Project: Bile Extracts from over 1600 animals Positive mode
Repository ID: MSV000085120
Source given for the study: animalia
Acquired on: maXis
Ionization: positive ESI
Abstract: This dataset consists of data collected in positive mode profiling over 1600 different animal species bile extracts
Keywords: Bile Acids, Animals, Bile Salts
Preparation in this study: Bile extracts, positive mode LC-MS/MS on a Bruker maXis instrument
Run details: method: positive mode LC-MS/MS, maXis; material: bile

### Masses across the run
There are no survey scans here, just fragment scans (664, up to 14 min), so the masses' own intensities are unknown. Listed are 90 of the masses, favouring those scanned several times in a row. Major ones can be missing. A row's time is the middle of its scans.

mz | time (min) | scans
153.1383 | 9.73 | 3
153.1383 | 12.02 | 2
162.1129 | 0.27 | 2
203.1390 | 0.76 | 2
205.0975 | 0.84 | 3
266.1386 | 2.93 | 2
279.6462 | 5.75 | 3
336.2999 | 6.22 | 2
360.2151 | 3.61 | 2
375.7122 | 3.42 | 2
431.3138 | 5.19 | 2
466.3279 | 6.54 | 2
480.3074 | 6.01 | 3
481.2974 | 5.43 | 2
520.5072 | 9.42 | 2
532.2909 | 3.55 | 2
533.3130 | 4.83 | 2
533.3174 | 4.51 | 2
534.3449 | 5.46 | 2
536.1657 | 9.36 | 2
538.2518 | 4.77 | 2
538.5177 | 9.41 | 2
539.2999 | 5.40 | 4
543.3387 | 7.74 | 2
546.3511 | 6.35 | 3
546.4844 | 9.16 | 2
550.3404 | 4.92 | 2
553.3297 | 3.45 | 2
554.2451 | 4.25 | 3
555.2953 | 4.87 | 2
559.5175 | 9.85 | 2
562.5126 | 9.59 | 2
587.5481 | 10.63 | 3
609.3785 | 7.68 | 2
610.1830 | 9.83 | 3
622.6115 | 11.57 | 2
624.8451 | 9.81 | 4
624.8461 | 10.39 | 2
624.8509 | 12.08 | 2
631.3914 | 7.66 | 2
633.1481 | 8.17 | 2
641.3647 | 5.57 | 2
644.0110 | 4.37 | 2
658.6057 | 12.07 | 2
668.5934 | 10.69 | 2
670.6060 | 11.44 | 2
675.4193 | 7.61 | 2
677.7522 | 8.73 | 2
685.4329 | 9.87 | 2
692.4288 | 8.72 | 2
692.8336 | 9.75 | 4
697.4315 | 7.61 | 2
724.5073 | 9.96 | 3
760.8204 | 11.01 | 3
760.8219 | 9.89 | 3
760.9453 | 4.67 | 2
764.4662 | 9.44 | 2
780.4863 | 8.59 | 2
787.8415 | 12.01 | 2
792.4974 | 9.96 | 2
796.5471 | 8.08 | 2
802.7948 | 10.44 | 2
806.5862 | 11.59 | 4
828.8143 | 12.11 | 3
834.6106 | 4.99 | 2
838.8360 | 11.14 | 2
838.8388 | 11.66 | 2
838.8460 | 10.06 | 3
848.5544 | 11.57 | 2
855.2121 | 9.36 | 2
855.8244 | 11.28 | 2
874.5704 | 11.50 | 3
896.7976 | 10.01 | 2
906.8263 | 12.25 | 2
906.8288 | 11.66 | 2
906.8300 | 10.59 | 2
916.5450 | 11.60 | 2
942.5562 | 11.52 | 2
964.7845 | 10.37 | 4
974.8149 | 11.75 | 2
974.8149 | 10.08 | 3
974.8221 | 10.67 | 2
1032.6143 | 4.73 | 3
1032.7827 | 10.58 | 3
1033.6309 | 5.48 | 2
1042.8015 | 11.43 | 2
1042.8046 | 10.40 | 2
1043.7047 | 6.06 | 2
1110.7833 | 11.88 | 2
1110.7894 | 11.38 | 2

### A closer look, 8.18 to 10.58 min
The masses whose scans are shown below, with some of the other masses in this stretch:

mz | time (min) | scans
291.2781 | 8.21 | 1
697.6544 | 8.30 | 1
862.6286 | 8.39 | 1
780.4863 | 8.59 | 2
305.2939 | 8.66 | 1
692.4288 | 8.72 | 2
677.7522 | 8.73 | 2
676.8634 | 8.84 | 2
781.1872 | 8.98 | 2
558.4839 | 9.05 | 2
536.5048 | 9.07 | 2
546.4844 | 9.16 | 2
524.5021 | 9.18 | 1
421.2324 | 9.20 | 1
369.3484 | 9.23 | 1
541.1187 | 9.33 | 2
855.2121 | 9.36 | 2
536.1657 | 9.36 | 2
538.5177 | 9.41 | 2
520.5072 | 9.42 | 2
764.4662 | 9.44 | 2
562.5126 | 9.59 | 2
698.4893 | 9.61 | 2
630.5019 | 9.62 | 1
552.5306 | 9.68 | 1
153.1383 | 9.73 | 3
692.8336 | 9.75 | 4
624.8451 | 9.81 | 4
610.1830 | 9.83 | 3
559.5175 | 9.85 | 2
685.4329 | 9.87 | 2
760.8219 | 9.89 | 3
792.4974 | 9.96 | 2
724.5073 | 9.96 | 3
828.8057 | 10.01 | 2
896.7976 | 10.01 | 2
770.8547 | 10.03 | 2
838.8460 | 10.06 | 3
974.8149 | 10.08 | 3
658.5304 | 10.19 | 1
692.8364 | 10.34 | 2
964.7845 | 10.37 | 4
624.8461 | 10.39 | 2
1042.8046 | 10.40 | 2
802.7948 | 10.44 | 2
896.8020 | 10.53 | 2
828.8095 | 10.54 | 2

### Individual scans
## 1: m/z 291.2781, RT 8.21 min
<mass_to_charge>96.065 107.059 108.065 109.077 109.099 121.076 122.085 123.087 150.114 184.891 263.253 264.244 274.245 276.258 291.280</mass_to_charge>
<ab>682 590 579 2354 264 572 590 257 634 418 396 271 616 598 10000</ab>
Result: Ion formula C19H35N2+; adduct and structure open. A better scan would help confirm this.
Annotated peaks: m/z 291.280 precursor; m/z 121.076 C7H9N2+; m/z 109.077 C6H9N2+; m/z 107.059 C6H7N2+

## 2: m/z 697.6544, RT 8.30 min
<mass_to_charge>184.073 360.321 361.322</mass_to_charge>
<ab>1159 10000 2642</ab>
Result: Ion formula C44H86N2NaO2+; adduct and structure open. Another ion of the same compound would help confirm this.
Annotated peaks: m/z 360.321 C22H43NNaO+

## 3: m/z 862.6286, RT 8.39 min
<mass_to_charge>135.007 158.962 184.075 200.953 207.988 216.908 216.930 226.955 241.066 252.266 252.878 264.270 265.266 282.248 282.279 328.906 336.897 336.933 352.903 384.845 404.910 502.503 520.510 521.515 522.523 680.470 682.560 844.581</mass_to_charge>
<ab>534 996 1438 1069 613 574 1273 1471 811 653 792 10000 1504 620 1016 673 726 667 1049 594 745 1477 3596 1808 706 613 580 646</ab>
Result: Probably Hex2Cer 34:1;O2, C46H87NO13, as [M+H]+.
Annotated peaks: m/z 682.560 C40H76NO7+; m/z 522.523 C34H68NO2+; m/z 520.510 C34H66NO2+; m/z 282.279 C18H36NO+; m/z 264.270 C18H34N+; m/z 252.266 C17H34N+; m/z 184.075 C12H10NO+

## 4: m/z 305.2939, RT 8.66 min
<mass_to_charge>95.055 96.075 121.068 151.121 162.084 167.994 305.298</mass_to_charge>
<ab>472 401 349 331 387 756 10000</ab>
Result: Ion formula C20H37N2+; adduct and structure open. A better scan would help confirm this.

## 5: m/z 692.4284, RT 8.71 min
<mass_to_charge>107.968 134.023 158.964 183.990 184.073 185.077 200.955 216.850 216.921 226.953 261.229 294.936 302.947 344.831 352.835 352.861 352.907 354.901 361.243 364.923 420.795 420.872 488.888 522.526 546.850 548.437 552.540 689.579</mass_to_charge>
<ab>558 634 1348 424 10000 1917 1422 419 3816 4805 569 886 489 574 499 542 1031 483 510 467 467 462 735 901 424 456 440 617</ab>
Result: Level 3: PC 30:7 | C38H62NO8P | [M+H]+. Only the total of carbons and double bonds is known.
Annotated peaks: m/z 184.073 C5H15NO4P+; m/z 134.023 C7H4NO2+

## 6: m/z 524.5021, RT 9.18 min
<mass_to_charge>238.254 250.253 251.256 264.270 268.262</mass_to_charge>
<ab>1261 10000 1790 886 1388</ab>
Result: Ion C33H66NO3+, likely [M+H]+ of C33H65NO3; structure open. Class: Sphingolipids.
Annotated peaks: m/z 268.262 C17H34NO+; m/z 264.270 C18H34N+; m/z 250.253 C17H32N+; m/z 238.254 C16H32N+

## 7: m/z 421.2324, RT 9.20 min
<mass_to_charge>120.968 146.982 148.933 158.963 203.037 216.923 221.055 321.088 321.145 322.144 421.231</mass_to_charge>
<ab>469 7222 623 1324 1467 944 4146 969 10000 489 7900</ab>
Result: Ion C18H39NaO7P+, likely [M+Na]+ of C18H39O7P; structure open.
Annotated peaks: m/z 421.231 precursor; m/z 321.145 C12H27NaO6P+; m/z 221.055 C6H15NaO5P+; m/z 146.982 C2H5NaO4P+; m/z 120.968 C2H2O4P+
Ranked candidates for C18H39O7P [M+Na]+: Tri(butoxyethyl)phosphate, CCCCOCCOP(=O)(OCCOCCCC)OCCOCCCC (16%); none of these (84%)

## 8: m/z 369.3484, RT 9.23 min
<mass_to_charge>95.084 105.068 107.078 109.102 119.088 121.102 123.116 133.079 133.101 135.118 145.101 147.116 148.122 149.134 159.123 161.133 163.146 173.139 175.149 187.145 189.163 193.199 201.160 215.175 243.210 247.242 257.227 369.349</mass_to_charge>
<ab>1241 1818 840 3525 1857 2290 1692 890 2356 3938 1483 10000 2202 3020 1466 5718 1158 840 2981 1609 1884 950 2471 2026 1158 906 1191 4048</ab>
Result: Best ion formula, uncertain: C27H45+. Class: Steroids and steroid derivatives.
Annotated peaks: m/z 369.349 precursor; m/z 257.227 C19H29+; m/z 247.242 C18H31+; m/z 243.210 C18H27+; m/z 189.163 C14H21+; m/z 175.149 C13H19+; m/z 161.133 C12H17+; m/z 147.116 C11H15+; m/z 145.101 C11H13+; m/z 135.118 C10H15+; m/z 133.101 C10H13+; m/z 123.116 C9H15+; m/z 121.102 C9H13+; m/z 109.102 C8H13+; m/z 95.084 C7H11+

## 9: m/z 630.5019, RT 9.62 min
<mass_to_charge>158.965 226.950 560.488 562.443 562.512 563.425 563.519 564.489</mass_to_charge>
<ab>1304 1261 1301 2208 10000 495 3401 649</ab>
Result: Likely inorganic or metal-containing ion.

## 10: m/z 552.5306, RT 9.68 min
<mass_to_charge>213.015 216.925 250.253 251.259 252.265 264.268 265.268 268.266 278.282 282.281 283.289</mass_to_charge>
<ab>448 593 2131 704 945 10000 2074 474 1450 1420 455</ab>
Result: Level 3: Cer 18:1;O2/17:0 | C35H69NO3 | [M+H]+. Double-bond positions are not determined.
Annotated peaks: m/z 282.281 C18H36NO+; m/z 278.282 C19H36N+; m/z 264.268 C18H34N+; m/z 250.253 C17H32N+

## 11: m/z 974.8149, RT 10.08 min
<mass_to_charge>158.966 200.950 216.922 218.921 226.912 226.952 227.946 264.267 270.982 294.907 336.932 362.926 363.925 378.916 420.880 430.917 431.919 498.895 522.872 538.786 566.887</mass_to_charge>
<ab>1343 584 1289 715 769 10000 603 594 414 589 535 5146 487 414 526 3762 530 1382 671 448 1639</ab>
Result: Likely salt cluster ion.

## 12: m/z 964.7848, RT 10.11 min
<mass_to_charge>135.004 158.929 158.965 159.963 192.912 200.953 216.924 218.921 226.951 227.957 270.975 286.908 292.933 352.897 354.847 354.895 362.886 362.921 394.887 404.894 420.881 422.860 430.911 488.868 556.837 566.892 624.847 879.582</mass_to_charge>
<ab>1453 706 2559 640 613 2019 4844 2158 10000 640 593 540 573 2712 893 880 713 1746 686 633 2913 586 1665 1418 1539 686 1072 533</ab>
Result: Probably not a sample metabolite as such: salt cluster ion, C13H13O26ClNa15+. A better scan would help confirm this.

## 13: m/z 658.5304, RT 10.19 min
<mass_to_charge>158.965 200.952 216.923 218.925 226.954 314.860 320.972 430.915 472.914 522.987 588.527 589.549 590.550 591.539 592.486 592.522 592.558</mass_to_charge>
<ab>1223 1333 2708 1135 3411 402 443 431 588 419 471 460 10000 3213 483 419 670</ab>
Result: Likely inorganic or metal-containing ion. A better scan would help confirm this.

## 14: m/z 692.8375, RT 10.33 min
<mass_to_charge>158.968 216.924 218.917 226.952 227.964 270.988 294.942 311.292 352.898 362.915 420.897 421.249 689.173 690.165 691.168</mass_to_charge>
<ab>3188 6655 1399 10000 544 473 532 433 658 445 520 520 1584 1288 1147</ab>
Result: Likely inorganic or metal-containing ion.

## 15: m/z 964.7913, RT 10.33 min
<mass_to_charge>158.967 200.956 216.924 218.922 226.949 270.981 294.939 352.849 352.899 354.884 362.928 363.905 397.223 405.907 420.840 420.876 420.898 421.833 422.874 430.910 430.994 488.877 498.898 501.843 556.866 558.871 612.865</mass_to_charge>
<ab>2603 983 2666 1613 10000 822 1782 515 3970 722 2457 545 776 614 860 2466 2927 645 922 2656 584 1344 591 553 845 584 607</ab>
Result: Probably not a sample metabolite as such: salt cluster ion, C13H13O26ClNa15+. A better scan would help confirm this.

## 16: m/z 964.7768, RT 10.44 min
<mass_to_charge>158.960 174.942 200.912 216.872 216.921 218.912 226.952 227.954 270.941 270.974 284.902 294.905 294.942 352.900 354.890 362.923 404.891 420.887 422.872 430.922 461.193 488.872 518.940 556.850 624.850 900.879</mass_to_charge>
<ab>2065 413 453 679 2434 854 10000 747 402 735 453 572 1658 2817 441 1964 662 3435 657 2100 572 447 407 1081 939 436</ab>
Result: Probably not a sample metabolite as such: salt cluster ion, C13H13O26ClNa15+. A better scan would help confirm this.

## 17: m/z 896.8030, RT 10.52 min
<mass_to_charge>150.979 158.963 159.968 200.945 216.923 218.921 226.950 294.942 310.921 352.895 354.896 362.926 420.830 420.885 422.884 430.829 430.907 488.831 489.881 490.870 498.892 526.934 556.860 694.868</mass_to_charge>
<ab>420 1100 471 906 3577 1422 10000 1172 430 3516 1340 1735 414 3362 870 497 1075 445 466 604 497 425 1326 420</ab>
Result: Probably not a sample metabolite as such: salt cluster ion, C12H12O24ClNa14+.

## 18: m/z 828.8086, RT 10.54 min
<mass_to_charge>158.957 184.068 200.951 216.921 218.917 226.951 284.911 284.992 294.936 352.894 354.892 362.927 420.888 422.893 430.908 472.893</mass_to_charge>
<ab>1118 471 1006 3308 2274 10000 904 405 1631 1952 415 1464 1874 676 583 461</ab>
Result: Probably not a sample metabolite as such: salt cluster ion, C11H11O22ClNa13+.

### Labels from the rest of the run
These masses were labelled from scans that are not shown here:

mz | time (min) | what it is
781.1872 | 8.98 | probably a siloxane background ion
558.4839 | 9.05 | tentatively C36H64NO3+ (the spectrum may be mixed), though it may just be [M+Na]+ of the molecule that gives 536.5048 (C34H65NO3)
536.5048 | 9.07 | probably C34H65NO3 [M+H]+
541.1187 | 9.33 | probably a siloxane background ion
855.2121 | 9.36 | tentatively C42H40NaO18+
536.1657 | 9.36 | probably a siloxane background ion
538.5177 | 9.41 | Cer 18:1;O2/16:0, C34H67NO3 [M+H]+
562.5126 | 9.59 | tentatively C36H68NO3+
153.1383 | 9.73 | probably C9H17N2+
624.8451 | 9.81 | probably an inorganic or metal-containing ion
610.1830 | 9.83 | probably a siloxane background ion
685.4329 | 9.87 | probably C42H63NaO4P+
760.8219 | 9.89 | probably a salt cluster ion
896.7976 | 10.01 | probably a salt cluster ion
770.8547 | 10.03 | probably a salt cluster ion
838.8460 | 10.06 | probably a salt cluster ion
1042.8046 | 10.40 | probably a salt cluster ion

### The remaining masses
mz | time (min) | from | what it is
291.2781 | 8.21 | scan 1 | probably C19H35N2+
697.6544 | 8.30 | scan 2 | probably C44H86N2NaO2+
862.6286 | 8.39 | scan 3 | likely Hex2Cer 34:1;O2, C46H87NO13 [M+H]+
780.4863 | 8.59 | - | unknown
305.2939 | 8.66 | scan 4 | probably C20H37N2+
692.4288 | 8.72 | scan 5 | PC 30:7, C38H62NO8P [M+H]+
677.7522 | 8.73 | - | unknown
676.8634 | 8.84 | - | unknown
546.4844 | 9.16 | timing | probably [M+Na]+ of the molecule that gives 524.5021 (C33H65NO3)
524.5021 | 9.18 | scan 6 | probably C33H65NO3 [M+H]+
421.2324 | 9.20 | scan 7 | probably C18H39O7P [M+Na]+
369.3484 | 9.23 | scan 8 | tentatively C27H45+
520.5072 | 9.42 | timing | probably [M+H-H2O]+ of the molecule that gives 538.5177 (Cer 18:1;O2/16:0)
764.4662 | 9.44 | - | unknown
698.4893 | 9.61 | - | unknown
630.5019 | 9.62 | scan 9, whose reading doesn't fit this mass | unknown
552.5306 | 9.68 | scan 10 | Cer 18:1;O2/17:0, C35H69NO3 [M+H]+
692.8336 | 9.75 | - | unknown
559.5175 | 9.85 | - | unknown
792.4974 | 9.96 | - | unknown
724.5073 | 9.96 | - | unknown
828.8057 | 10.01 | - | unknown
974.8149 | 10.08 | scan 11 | probably a salt cluster ion
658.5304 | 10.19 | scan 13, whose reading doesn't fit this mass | unknown
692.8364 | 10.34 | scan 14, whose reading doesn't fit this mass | unknown
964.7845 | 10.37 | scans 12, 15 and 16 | probably a salt cluster ion
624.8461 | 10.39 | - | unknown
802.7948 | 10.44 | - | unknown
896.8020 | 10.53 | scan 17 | probably a salt cluster ion
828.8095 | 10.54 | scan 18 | probably a salt cluster ion

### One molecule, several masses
- At 9.18 min, 2 masses probably come from one molecule, C33H65NO3: 524.5021 [M+H]+ and 546.4844 [M+Na]+.
- At 9.41 min, 2 masses probably come from one molecule, Cer 18:1;O2/16:0 (C34H67NO3): 538.5177 [M+H]+ and 520.5072 [M+H-H2O]+.